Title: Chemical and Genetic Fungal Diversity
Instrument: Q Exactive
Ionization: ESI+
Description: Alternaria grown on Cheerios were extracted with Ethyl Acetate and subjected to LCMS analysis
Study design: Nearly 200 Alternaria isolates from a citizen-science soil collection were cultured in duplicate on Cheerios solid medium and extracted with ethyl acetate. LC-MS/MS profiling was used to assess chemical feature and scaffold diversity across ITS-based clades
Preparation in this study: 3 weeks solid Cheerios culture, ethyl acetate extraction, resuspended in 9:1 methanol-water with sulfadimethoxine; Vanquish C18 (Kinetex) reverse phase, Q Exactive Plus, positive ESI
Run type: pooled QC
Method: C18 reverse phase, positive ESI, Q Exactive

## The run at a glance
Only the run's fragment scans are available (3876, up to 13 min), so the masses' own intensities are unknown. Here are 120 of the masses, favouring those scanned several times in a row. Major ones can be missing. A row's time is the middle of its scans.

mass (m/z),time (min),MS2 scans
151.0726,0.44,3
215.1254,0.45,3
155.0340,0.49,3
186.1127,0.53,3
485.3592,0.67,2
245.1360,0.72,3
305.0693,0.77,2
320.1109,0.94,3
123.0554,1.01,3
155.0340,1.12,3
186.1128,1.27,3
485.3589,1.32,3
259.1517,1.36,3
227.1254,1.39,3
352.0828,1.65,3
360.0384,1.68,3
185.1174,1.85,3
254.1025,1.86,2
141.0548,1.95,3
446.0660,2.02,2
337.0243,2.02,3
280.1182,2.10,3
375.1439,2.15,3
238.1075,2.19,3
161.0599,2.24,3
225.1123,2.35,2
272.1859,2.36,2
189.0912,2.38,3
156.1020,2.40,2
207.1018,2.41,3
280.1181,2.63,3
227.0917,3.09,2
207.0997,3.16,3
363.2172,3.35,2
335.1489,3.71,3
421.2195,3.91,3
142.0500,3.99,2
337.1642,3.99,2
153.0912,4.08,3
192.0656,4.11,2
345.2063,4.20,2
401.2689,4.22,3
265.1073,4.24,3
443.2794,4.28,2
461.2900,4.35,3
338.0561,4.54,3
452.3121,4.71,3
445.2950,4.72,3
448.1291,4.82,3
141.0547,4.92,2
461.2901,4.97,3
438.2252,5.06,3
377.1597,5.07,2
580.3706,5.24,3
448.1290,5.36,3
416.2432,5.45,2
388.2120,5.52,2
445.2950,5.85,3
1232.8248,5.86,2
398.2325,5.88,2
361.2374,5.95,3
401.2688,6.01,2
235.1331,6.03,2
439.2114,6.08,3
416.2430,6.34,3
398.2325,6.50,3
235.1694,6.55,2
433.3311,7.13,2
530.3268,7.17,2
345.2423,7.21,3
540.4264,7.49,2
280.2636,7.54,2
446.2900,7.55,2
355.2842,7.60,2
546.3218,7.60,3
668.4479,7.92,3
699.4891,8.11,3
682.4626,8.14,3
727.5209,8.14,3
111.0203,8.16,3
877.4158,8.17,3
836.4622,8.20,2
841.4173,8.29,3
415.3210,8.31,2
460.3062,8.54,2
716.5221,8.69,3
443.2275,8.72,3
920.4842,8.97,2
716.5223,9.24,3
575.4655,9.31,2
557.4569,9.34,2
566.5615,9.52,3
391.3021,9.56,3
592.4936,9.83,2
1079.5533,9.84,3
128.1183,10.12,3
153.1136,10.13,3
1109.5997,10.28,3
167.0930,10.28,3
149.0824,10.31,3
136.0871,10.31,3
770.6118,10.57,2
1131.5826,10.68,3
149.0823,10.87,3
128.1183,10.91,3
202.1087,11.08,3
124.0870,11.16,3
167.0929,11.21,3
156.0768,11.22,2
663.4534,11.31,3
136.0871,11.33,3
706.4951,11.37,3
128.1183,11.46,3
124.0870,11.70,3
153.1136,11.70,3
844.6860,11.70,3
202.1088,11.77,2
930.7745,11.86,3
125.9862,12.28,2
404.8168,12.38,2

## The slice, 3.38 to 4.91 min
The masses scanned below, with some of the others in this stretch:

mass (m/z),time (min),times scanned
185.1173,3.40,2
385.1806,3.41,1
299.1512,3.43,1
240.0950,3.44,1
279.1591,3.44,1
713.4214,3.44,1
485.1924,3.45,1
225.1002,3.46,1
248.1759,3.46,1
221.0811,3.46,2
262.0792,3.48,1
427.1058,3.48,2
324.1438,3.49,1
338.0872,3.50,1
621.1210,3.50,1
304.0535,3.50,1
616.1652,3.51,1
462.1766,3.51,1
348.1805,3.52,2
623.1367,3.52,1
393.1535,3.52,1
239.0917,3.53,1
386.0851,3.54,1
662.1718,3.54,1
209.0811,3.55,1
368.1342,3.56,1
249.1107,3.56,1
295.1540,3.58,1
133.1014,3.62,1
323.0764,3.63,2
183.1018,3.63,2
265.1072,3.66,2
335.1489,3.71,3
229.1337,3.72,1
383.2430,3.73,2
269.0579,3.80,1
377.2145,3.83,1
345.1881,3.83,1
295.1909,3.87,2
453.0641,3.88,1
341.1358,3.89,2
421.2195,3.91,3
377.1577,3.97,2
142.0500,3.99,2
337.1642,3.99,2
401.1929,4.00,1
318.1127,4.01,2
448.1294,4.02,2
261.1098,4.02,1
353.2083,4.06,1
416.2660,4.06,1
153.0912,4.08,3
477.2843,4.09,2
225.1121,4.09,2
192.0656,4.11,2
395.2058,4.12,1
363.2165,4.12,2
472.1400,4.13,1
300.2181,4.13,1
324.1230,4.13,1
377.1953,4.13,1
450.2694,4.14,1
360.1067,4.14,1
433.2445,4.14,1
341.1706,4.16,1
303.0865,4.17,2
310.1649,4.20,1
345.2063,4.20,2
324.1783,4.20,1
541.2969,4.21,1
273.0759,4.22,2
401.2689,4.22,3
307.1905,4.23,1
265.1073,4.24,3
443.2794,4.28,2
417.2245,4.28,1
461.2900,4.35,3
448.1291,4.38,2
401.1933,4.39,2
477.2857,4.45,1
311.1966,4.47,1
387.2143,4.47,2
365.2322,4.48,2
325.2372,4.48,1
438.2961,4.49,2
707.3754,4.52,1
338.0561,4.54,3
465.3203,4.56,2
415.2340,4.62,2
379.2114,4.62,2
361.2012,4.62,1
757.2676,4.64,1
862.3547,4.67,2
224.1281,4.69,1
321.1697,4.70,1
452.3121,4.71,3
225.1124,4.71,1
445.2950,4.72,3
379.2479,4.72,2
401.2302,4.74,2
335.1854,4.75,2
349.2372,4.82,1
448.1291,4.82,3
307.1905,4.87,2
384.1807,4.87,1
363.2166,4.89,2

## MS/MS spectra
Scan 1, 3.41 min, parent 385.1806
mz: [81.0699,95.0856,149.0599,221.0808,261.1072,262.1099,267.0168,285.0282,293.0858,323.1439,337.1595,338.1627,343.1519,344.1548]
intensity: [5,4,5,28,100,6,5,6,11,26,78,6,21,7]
C13H26N6NaO6+; most likely C13H26N6O6 as [M+Na]+. No structure assigned. This scan alone may not settle the call. (p = 0.79).
Candidates for C13H26N6O6 [M+Na]+, with the chance of each:
- 0.38 COCN(CO)c1nc(N(CO)COC)nc(N(COC)COC)n1
- 0.07 COCN(COC)c1nc(N(CO)CO)nc(N(COC)COC)n1
- 0.55 other
Assigned peaks:
- 81.0699 C6H9+
- 95.0856 C7H11+
- 149.0599 C9H9O2+
- 261.1072 C8H15N5O5+•
- 323.1439 C11H20N6NaO4+ loss of C2H6O2
- 337.1595 C12H22N6NaO4+ loss of CH4O2

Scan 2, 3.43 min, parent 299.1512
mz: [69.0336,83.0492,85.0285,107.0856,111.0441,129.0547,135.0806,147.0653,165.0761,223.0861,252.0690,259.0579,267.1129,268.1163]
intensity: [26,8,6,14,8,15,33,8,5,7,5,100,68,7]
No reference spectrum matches. No confident formula. Fragments with one fitting formula: 165.0761 C6H13O5+, 135.0806 C9H11O+, 111.0441 C6H7O2+, 107.0856 C8H11+, 85.0285 C4H5O2+, 83.0492 C5H7O+, 69.0336 C4H5O+.

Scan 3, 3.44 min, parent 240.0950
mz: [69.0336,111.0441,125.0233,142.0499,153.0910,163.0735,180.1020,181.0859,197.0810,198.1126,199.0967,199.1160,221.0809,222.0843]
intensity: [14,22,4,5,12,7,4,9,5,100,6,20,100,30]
Ion formula C12H15O5+; adduct and structure open. The selected precursor is its M+1 isotope peak.

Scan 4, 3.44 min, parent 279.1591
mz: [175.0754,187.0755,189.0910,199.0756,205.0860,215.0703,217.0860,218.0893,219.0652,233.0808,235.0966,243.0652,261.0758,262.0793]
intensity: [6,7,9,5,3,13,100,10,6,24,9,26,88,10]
C16H23O4+; most likely C16H22O4 as [M+H]+. No structure assigned. Much of the strong signal is not assigned to this ion.

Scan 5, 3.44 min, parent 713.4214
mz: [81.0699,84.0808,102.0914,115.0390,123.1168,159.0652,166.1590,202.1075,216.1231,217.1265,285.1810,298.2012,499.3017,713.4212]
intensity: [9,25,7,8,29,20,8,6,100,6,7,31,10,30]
Ion formula probably C36H61N2O12+. (p = 0.67).
Assigned peaks:
- 81.0699 C6H9+
- 84.0808 C5H10N+
- 102.0914 C5H12NO+
- 115.0390 C5H7O3+
- 123.1168 C9H15+
- 159.0652 C7H11O4+
- 166.1590 C11H20N+
- 202.1075 C9H16NO4+
- 216.1231 C10H18NO4+
- 285.1810 C14H25N2O4+
- 298.2012 C16H28NO4+
- 499.3017 C25H43N2O8+
- 713.4212 C36H61N2O12+ precursor

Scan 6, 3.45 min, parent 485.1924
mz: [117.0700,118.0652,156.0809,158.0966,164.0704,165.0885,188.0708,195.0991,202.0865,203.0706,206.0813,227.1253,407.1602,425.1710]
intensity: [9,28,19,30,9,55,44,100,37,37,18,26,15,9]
Ion formula probably C25H29N2O8+. (p = 0.51).
Candidates for C25H28N2O8 [M+H]+, with the chance of each:
- 0.17 CC(=O)OC(c1ccccc1)C(NC(=O)C1(N)CCC(O)(c2ccccc2)C1OC(C)=O)C(=O)O
- 0.83 other
Assigned peaks:
- 117.0700 C9H9+
- 118.0652 C8H8N+
- 156.0809 C11H10N+
- 158.0966 C11H12N+
- 164.0704 C9H10NO2+
- 188.0708 C11H10NO2+
- 202.0865 C12H12NO2+
- 203.0706 C12H11O3+
- 206.0813 C11H12NO3+
- 407.1602 C23H23N2O5+ loss of C2H6O3
- 425.1710 C23H25N2O6+ loss of C2H4O2

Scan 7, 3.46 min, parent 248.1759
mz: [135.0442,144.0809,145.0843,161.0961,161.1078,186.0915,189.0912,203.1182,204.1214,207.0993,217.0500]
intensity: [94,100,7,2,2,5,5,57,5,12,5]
[M+NH4]+ of C14H18N2O; a weak lead is tryptamine-C4:0, CCCC(=O)NCCc1c[nH]c2ccccc12 or something close to it. (p = 0.52).
Assigned peaks:
- 144.0809 C10H10N+ loss of C4H12N2O
- 203.1182 C12H15N2O+ loss of C2H7N

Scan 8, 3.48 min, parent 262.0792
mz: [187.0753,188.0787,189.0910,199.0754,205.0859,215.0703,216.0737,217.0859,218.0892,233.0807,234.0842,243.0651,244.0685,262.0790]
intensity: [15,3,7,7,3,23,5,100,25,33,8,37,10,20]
C14H13O5+; most likely C14H12O5 as [M+H]+. No structure assigned. The selected precursor is its M+1 isotope peak. (p = 0.84)

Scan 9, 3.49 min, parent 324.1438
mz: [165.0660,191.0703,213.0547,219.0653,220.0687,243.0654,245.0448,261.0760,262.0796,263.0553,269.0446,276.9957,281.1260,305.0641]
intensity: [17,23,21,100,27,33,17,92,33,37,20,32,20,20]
Ion formula probably C16H22NO6+. (p = 0.68).
Assigned peaks:
- 191.0703 C11H11O3+ loss of C5H11NO3
- 213.0547 C13H9O3+
- 219.0653 C12H11O4+ loss of C4H11NO2
- 243.0654 C14H11O4+
- 261.0760 C14H13O5+
- 281.1260 C14H19NO5+•

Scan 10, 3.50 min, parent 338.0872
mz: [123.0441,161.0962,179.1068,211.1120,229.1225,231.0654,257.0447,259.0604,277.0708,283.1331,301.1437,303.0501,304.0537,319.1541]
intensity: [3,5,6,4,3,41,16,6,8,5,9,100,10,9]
[M+NH4]+ of C15H12O8; a weak lead is alternarian acid, COc1cc(O)c(C(=O)O)c(-c2c(C)cc(C(=O)O)oc2=O)c1 or something close to it. (p = 0.60).
Candidates for C15H12O8 [M+NH4]+, with the chance of each:
- 0.40 alternarian acid, COc1cc(O)c(C(=O)O)c(-c2c(C)cc(C(=O)O)oc2=O)c1
- 0.06 COc1cc(O)cc(-c2c(C)cc(C(=O)O)oc2=O)c1C(=O)O
- 0.05 COc1cc(O)c2c(=O)oc(C(=O)O)c(C(C)=CC(=O)O)c2c1
- 0.03 COc1cc(O)c(C(=O)O)c(-c2c(C)cc(=O)oc2C(=O)O)c1
- 0.46 other
Assigned peaks:
- 161.0962 C11H13O+ loss of C4H3NO7
- 231.0654 C13H11O4+ loss of C2H5NO4
- 257.0447 C14H9O5+
- 259.0604 C14H11O5+ loss of CH5NO3
- 277.0708 C14H13O6+ loss of CH3NO2
- 303.0501 C15H11O7+ loss of H2O + NH3

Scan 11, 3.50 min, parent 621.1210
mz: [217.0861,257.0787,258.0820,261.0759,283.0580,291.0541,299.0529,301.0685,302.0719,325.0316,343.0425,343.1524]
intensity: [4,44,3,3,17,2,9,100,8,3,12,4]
Ion formula probably C29H26NaO14+. This ion alone may not settle the call. (p = 0.71).
Assigned peaks:
- 257.0787 C13H14NaO4+
- 283.0580 C14H12NaO5+
- 299.0529 C14H12NaO6+
- 301.0685 C14H14NaO6+
- 343.0425 C15H12NaO8+

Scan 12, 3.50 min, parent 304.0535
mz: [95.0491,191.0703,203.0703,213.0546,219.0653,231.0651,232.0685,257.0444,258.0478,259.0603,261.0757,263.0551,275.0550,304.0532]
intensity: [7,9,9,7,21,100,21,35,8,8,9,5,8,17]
Ion formula probably C15H11O7+. The selected precursor is its M+1 isotope peak. (p = 0.58)

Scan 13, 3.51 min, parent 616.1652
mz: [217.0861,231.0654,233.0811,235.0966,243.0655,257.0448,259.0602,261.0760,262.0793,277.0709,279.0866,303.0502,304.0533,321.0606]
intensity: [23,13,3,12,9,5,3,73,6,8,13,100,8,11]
C29H30NO14+; most likely C29H26O14 as [M+NH4]+. No structure assigned. This scan alone may not settle the call. (p = 0.77).
Assigned peaks:
- 217.0861 C13H13O3+
- 231.0654 C13H11O4+
- 235.0966 C13H15O4+
- 243.0655 C14H11O4+
- 257.0448 C14H9O5+
- 261.0760 C14H13O5+
- 277.0709 C14H13O6+
- 279.0866 C14H15O6+
- 303.0502 C15H11O7+
- 321.0606 C15H13O8+

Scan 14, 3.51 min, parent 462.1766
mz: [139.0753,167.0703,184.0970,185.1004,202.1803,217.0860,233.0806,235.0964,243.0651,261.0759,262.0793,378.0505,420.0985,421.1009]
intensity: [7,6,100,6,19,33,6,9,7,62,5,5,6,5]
C23H28NO9+; most likely C23H27NO9 as [M+H]+. No structure assigned. (p = 0.80).
Assigned peaks:
- 139.0753 C8H11O2+
- 167.0703 C9H11O3+
- 184.0970 C9H14NO3+
- 217.0860 C13H13O3+
- 233.0806 C13H13O4+
- 235.0964 C13H15O4+
- 243.0651 C14H11O4+
- 261.0759 C14H13O5+

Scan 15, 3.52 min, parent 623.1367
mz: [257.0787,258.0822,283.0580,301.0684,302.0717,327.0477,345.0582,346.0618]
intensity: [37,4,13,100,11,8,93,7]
Ion formula probably C29H28NaO14+. This ion alone may not settle the call. (p = 0.70).
Assigned peaks:
- 257.0787 C13H14NaO4+
- 283.0580 C14H12NaO5+
- 301.0684 C14H14NaO6+
- 327.0477 C15H12NaO7+
- 345.0582 C15H14NaO8+

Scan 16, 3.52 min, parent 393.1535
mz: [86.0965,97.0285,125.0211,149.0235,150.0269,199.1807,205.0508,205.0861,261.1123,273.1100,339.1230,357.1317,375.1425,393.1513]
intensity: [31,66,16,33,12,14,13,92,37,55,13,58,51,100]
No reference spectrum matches. Tentative formulas, best first: C14H26N4O7P+, score 0.39; C19H22N4NaO4+, score 0.11. Neutral losses: H2O to 375.1425, 2 H2O to 357.1317, 3 H2O to 339.1230, C5H8O4 to 261.1123. Fragments with one fitting formula: 97.0285 C5H5O2+, 86.0965 C5H12N+.

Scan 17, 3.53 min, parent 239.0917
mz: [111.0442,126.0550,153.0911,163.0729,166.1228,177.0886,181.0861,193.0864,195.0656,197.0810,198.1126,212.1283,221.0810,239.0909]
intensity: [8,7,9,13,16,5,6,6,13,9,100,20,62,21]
C12H15O5+; most likely C12H14O5 as [M+H]+. No structure assigned. Much of the strong signal is not assigned to this ion.

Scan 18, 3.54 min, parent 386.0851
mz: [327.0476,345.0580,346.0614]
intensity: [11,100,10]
Ion formula probably C17H17NNaO8+. This ion alone may not settle the call. (p = 0.76).
Assigned peaks:
- 327.0476 C15H12NaO7+ loss of C2H5NO
- 345.0580 C15H14NaO8+ loss of C2H3N

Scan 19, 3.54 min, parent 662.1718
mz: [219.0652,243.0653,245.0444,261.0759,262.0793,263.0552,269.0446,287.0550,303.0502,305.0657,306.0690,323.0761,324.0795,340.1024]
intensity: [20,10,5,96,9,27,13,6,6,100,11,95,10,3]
C30H32NO16+; most likely C15H14O8 as [2M+NH4]+. No structure assigned. This ion alone may not settle the call. (p = 0.86).
Assigned peaks:
- 219.0652 C12H11O4+
- 243.0653 C14H11O4+
- 245.0444 C13H9O5+
- 261.0759 C14H13O5+
- 263.0552 C13H11O6+
- 269.0446 C15H9O5+
- 287.0550 C15H11O6+
- 303.0502 C15H11O7+
- 305.0657 C15H13O7+
- 323.0761 C15H15O8+

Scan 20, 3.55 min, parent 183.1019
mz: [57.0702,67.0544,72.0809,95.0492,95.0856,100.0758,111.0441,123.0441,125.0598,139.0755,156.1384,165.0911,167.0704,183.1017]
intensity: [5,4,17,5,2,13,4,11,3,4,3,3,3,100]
Ion formula C10H15O3+; adduct and structure open. (p = 0.98).
Assigned peaks:
- 57.0702 C4H9+ loss of C6H6O3
- 67.0544 C5H7+ loss of C5H8O3
- 95.0492 C6H7O+ loss of C4H8O2
- 95.0856 C7H11+ loss of C3H4O3
- 111.0441 C6H7O2+ loss of C4H8O
- 123.0441 C7H7O2+ loss of C3H8O
- 125.0598 C7H9O2+ loss of C3H6O
- 139.0755 C8H11O2+ loss of C2H4O
- 165.0911 C10H13O2+ loss of H2O
- 167.0704 C9H11O3+ loss of CH4
- 183.1017 C10H15O3+ precursor

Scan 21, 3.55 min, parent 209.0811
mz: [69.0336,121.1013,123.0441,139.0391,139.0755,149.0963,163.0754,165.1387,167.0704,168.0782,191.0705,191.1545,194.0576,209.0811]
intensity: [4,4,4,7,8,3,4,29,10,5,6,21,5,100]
Ion formula C11H13O4+; adduct and structure open. (p = 0.99).
Assigned peaks:
- 69.0336 C4H5O+ loss of C7H8O3
- 121.1013 C9H13+ loss of C2O4
- 123.0441 C7H7O2+ loss of C4H6O2
- 139.0391 C7H7O3+ loss of C4H6O
- 139.0755 C8H11O2+ loss of C3H2O2
- 163.0754 C10H11O2+ loss of CH2O2
- 167.0704 C9H11O3+ loss of C2H2O
- 168.0782 C9H12O3+•
- 191.0705 C11H11O3+ loss of H2O
- 194.0576 C10H10O4+•
- 209.0811 C11H13O4+ precursor

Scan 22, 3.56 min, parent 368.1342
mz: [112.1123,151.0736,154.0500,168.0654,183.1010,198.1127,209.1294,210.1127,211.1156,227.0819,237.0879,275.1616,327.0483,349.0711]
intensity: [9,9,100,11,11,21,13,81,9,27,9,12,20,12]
Ion formula probably C17H22NO8+. This scan alone may not settle the call. (p = 0.81).
Assigned peaks:
- 154.0500 C7H8NO3+
- 168.0654 C8H10NO3+
- 183.1010 C10H15O3+ loss of C7H7NO5
- 198.1127 C10H16NO3+ loss of C7H6O5
- 210.1127 C11H16NO3+ loss of C6H6O5

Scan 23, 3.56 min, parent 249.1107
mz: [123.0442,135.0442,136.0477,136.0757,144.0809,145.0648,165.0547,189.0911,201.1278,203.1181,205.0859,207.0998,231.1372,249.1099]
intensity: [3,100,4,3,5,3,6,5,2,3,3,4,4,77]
Ion formula probably C12H18NaO4+. This ion alone may not settle the call. (p = 0.82).
Assigned peaks:
- 135.0442 C8H7O2+
- 165.0547 C9H9O3+
- 189.0911 C12H13O2+
- 249.1099 C12H18NaO4+ precursor

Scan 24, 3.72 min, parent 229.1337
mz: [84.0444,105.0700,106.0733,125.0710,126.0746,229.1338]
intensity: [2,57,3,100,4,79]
C14H17N2O+; most likely C14H16N2O as [M+H]+. No structure assigned. (p = 0.88).
Assigned peaks:
- 105.0700 C8H9+ loss of C6H8N2O
- 125.0710 C6H9N2O+ loss of C8H8
- 229.1338 C14H17N2O+ precursor

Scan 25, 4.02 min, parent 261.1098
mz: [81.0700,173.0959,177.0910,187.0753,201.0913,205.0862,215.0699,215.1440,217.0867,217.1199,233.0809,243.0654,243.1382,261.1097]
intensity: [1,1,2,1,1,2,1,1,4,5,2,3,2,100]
C13H18NaO4+; most likely C13H18O4 as [M+Na]+. No structure assigned. This ion alone may not settle the call. (p = 0.92).
Assigned peaks:
- 81.0700 C6H9+ loss of C7H9NaO4
- 173.0959 C12H13O+
- 177.0910 C11H13O2+ loss of C2H5NaO2
- 187.0753 C12H11O2+
- 201.0913 C13H13O2+
- 205.0862 C12H13O3+
- 217.1199 C12H18NaO2+ loss of CO2
- 261.1097 C13H18NaO4+ precursor

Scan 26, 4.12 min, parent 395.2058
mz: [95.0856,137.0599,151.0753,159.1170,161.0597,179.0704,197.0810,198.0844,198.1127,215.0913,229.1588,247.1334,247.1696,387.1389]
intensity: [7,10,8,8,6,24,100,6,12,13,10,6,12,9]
C21H31O7+; most likely C21H30O7 as [M+H]+. No structure assigned. This scan alone may not settle the call. (p = 0.78).
Candidates for C21H30O7 [M+H]+, with the chance of each:
- 0.28 Emerone C, Cc1oc(=O)c2c(c1C)OC1(C)C(C2)C(C)C(C)(O)OC1C(O)C(=O)C(C)C
- 0.72 other
Assigned peaks:
- 95.0856 C7H11+
- 137.0599 C8H9O2+
- 151.0753 C9H11O2+
- 159.1170 C12H15+
- 161.0597 C10H9O2+
- 179.0704 C10H11O3+
- 197.0810 C10H13O4+ loss of C11H18O3
- 215.0913 C10H15O5+ loss of C11H16O2
- 229.1588 C16H21O+ loss of C5H10O6
- 247.1334 C15H19O3+ loss of C6H12O4
- 247.1696 C16H23O2+ loss of C5H8O5

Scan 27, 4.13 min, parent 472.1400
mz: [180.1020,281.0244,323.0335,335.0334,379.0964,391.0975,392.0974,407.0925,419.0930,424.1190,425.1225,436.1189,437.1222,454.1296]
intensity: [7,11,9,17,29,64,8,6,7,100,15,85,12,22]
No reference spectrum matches. No confident formula. Neutral losses: H2O to 454.1296, 2 H2O to 436.1189.

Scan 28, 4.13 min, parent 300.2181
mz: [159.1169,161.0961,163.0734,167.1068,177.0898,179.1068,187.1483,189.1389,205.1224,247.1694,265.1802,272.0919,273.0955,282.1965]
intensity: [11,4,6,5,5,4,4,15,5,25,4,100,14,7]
Ion formula probably C16H30NO4+. Much of the strong signal is not assigned to this ion.

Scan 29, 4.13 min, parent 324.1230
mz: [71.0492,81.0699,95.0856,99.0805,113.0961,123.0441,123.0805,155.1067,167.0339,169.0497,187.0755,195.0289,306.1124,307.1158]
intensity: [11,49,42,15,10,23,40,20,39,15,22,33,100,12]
Ion formula C19H18NO4+; adduct and structure open. This scan alone may not settle the call. (p = 0.93).
Assigned peaks:
- 71.0492 C4H7O+
- 81.0699 C6H9+
- 95.0856 C7H11+
- 99.0805 C6H11O+
- 123.0441 C7H7O2+
- 123.0805 C8H11O+
- 167.0339 C8H7O4+ loss of C11H11N
- 169.0497 C8H9O4+ loss of C11H9N
- 187.0755 C12H11O2+ loss of C7H7NO2
- 306.1124 C19H16NO3+ loss of H2O

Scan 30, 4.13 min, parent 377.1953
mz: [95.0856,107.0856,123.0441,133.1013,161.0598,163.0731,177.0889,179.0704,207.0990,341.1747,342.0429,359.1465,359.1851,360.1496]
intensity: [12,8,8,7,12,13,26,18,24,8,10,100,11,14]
Ion formula probably C21H29O6+. Much of the strong signal is not assigned to this ion.

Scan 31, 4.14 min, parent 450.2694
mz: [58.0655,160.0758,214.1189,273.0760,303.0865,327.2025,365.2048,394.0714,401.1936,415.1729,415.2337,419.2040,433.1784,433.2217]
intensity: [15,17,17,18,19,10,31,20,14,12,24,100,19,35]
Ion formula probably C22H36N5O5+. This scan alone may not settle the call. Much of the strong signal is not assigned to this ion.

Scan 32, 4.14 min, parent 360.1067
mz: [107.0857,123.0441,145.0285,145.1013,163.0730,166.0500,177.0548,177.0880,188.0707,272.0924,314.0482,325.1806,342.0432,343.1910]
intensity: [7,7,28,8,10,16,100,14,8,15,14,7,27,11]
Ion formula probably C18H18NO7+. This scan alone may not settle the call. (p = 0.77).
Assigned peaks:
- 107.0857 C8H11+
- 123.0441 C7H7O2+
- 145.0285 C9H5O2+
- 145.1013 C11H13+
- 166.0500 C8H8NO3+ loss of C10H10O4
- 177.0548 C10H9O3+ loss of C8H9NO4
- 188.0707 C11H10NO2+ loss of C7H8O5
- 272.0924 C15H14NO4+ loss of C3H4O3

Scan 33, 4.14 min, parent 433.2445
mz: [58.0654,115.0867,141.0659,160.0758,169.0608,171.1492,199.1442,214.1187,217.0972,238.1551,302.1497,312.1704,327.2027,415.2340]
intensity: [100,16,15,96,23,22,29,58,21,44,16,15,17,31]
[M+H]+ of C22H32N4O5; a weak lead is CC(C)CC1NC(=O)C(C)N(C)C(=O)CNC(=O)C(C(O)c2ccccc2)N(C)C1=O or something close to it. (p = 0.66). Likely class: Carboxylic acids and derivatives.
Assigned peaks:
- 58.0654 C3H8N+
- 115.0867 C5H11N2O+
- 141.0659 C6H9N2O2+
- 160.0758 C10H10NO+
- 169.0608 C7H9N2O3+
- 171.1492 C9H19N2O+
- 199.1442 C10H19N2O2+
- 214.1187 C9H16N3O3+
- 217.0972 C12H13N2O2+
- 238.1551 C12H20N3O2+ loss of C10H13NO3
- 302.1497 C16H20N3O3+ loss of C6H13NO2
- 312.1704 C18H22N3O2+ loss of C4H11NO3
- 327.2027 C15H27N4O4+ loss of C7H6O
- 415.2340 C22H31N4O4+ loss of H2O

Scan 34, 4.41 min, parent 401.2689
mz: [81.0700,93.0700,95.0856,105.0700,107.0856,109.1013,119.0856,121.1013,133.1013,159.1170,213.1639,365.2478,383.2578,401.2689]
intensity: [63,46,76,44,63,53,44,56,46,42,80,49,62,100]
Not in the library, but it fragments like Bufalin (CC12CCC(O)CC1CCC1C2CCC2(C)C(c3ccc(=O)oc3)CCC12O) offset by +14.0157 = +CH2. 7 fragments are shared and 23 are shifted. That gives C25H36O4 ([M+H]+). The link is tentative.
Assigned peaks:
- 81.0700 C6H9+
- 93.0700 C7H9+
- 95.0856 C7H11+
- 105.0700 C8H9+
- 107.0856 C8H11+
- 109.1013 C8H13+
- 119.0856 C9H11+
- 121.1013 C9H13+
- 133.1013 C10H13+
- 159.1170 C12H15+
- 213.1639 C16H21+ loss of C9H16O4
- 365.2478 C25H33O2+ loss of 2 H2O
- 383.2578 C25H35O3+ loss of H2O
- 401.2689 C25H37O4+ precursor

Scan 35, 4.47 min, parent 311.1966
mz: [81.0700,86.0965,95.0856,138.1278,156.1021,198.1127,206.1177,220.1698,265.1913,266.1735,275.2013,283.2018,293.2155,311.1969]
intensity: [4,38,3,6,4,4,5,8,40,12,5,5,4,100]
Ion formula C16H27N2O4+; adduct and structure open. (p = 0.93).
Assigned peaks:
- 81.0700 C6H9+
- 86.0965 C5H12N+
- 95.0856 C7H11+
- 138.1278 C9H16N+ loss of C7H11NO4
- 156.1021 C8H14NO2+ loss of C8H13NO2
- 198.1127 C10H16NO3+ loss of C6H11NO
- 206.1177 C12H16NO2+ loss of C4H11NO2
- 220.1698 C14H22NO+ loss of C2H5NO3
- 265.1913 C15H25N2O2+ loss of CH2O2
- 283.2018 C15H27N2O3+ loss of CO
- 311.1969 C16H27N2O4+ precursor

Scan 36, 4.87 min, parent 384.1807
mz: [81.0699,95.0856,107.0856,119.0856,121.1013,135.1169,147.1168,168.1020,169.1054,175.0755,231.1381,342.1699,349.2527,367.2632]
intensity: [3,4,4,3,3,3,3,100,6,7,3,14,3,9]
Tentatively Torrubiellone D, CCC(C=CC=CC=CC(O)=C1C(=O)C(Cc2ccc(O)cc2)N=C1O)CO (C22H25NO5, [M+H]+). This scan alone may not settle the call. (p = 0.55).
Candidates, with the chance of each:
- 0.55 Torrubiellone D, CCC(C=CC=CC=CC(O)=C1C(=O)C(Cc2ccc(O)cc2)N=C1O)CO as [M+H]+
- 0.08 Prototenellin C, CC(=CC(C)(O)C(C)O)C=C(C)C(O)=C1C(=O)NC(Cc2ccc(O)cc2)C1=O as [M+H-H2O]+
- 0.37 other
Assigned peaks:
- 95.0856 C7H11+
- 168.1020 C9H14NO2+
- 175.0755 C11H11O2+
- 342.1699 C20H24NO4+ loss of C2H2O

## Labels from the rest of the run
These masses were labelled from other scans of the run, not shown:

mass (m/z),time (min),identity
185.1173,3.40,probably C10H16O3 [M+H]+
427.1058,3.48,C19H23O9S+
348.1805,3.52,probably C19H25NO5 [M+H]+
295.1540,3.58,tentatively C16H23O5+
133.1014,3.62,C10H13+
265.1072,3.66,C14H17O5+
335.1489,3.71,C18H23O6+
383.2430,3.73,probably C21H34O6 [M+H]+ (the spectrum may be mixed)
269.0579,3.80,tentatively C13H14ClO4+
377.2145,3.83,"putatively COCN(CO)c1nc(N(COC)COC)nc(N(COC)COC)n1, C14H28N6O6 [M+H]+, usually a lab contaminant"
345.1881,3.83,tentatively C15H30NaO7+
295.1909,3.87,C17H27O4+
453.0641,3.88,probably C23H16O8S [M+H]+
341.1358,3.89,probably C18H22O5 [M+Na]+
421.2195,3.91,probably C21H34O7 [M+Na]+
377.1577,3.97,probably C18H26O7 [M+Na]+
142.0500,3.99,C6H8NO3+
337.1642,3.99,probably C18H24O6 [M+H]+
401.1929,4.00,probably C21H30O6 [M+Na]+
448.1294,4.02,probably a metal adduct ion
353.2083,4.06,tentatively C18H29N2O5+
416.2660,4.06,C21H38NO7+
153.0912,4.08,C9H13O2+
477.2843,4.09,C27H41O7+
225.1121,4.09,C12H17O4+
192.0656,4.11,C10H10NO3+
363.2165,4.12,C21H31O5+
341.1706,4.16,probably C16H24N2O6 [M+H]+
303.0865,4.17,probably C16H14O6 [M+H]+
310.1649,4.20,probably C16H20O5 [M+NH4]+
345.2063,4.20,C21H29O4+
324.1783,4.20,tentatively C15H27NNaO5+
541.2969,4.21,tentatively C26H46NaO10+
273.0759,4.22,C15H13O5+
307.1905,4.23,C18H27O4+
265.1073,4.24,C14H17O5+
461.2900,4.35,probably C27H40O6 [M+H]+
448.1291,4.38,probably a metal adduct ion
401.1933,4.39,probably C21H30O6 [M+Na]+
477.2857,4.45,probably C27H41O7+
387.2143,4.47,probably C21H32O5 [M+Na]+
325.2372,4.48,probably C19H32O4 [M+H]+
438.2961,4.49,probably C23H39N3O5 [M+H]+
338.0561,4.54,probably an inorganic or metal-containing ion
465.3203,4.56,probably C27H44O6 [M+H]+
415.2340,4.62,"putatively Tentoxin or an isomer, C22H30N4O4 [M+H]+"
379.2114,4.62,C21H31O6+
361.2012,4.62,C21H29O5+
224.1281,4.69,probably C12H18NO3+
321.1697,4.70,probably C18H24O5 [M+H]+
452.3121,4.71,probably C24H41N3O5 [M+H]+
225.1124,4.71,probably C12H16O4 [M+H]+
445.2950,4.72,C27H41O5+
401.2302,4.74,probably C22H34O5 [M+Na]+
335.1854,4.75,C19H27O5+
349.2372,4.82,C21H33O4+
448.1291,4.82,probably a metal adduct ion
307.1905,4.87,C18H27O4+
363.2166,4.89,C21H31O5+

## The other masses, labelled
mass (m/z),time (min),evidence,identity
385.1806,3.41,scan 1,probably C13H26N6O6 [M+Na]+
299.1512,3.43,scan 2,unlabelled
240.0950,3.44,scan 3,perhaps an isotope peak of C12H15O5+
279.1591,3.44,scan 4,probably C16H22O4 [M+H]+ (the spectrum may be mixed)
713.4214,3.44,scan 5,tentatively C36H61N2O12+
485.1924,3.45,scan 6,tentatively C25H29N2O8+
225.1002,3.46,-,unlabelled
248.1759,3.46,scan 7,"tentatively tryptamine-C4:0 or an isomer, C14H18N2O [M+NH4]+"
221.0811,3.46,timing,probably [M+H-H2O]+ of the molecule that gives 239.0917 (C12H14O5)
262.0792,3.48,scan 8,perhaps an isotope peak of C14H13O5+
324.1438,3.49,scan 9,tentatively C16H22NO6+
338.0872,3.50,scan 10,"tentatively alternarian acid or an isomer, C15H12O8 [M+NH4]+"
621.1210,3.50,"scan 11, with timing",probably [M+Na]+ of the molecule that gives 616.1652 (C29H26O14)
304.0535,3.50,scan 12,perhaps an isotope peak of C15H11O7+
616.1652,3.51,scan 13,probably C29H26O14 [M+NH4]+
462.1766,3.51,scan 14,probably C23H27NO9 [M+H]+
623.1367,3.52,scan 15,tentatively C29H28NaO14+
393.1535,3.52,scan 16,unlabelled
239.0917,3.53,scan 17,probably C12H14O5 [M+H]+ (the spectrum may be mixed)
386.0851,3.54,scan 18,tentatively C17H17NNaO8+
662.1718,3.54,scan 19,probably C15H14O8 [2M+NH4]+
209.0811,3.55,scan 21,C11H13O4+
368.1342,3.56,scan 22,tentatively C17H22NO8+
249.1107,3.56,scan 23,tentatively C12H18NaO4+
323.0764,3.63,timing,probably [M+H]+ of the molecule that gives 662.1718 (C15H14O8)
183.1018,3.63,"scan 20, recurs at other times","C10H15O3+ (perhaps background, or a peak's tail)"
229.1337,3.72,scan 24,probably C14H16N2O [M+H]+
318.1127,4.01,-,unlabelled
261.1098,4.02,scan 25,probably C13H18O4 [M+Na]+
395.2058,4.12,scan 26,probably C21H30O7 [M+H]+
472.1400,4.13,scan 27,unlabelled
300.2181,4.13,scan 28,tentatively C16H30NO4+ (the spectrum may be mixed)
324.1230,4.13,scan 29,probably C19H18NO4+
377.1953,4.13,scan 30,tentatively C21H29O6+ (the spectrum may be mixed)
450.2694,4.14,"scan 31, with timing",probably [M+NH4]+ of the molecule that gives 433.2445 (C22H32N4O5)
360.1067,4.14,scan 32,tentatively C18H18NO7+
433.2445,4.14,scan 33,"tentatively CC(C)CC1NC(=O)C(C)N(C)C(=O)CNC(=O)C(C(O)c2ccccc2)N(C)C1=O or an isomer, C22H32N4O5 [M+H]+"
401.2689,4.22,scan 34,probably C25H36O4 [M+H]+
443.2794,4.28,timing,probably [M+H-H2O]+ of the molecule that gives 461.2900 (C27H40O6)
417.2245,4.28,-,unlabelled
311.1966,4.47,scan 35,C16H27N2O4+
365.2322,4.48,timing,probably [M+H]+ of the molecule that gives 387.2143 (C21H32O5)
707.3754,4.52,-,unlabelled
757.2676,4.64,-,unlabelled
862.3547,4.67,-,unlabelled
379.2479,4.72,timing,probably [M+H]+ of the molecule that gives 401.2302 (C22H34O5)
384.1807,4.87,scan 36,"tentatively Torrubiellone D, C22H25NO5 [M+H]+"

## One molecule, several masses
- At 3.51 min, 2 masses probably come from one molecule, C29H26O14: 616.1652 [M+NH4]+ and 621.1210 [M+Na]+.
- At 3.53 min, 2 masses probably come from one molecule, C12H14O5: 239.0917 [M+H]+ and 221.0811 [M+H-H2O]+.
- At 3.54 min, 2 masses probably come from one molecule, C15H14O8: 662.1718 [2M+NH4]+ and 323.0764 [M+H]+.
- At 4.14 min, 2 masses probably come from one molecule, tentatively CC(C)CC1NC(=O)C(C)N(C)C(=O)CNC(=O)C(C(O)c2ccccc2)N(C)C1=O or an isomer (C22H32N4O5): 433.2445 [M+H]+ and 450.2694 [M+NH4]+.
- At 4.35 min, 2 masses probably come from one molecule, C27H40O6: 461.2900 [M+H]+ and 443.2794 [M+H-H2O]+.
- At 4.47 min, 2 masses probably come from one molecule, C21H32O5: 387.2143 [M+Na]+ and 365.2322 [M+H]+.
- At 4.74 min, 2 masses probably come from one molecule, C22H34O5: 401.2302 [M+Na]+ and 379.2479 [M+H]+.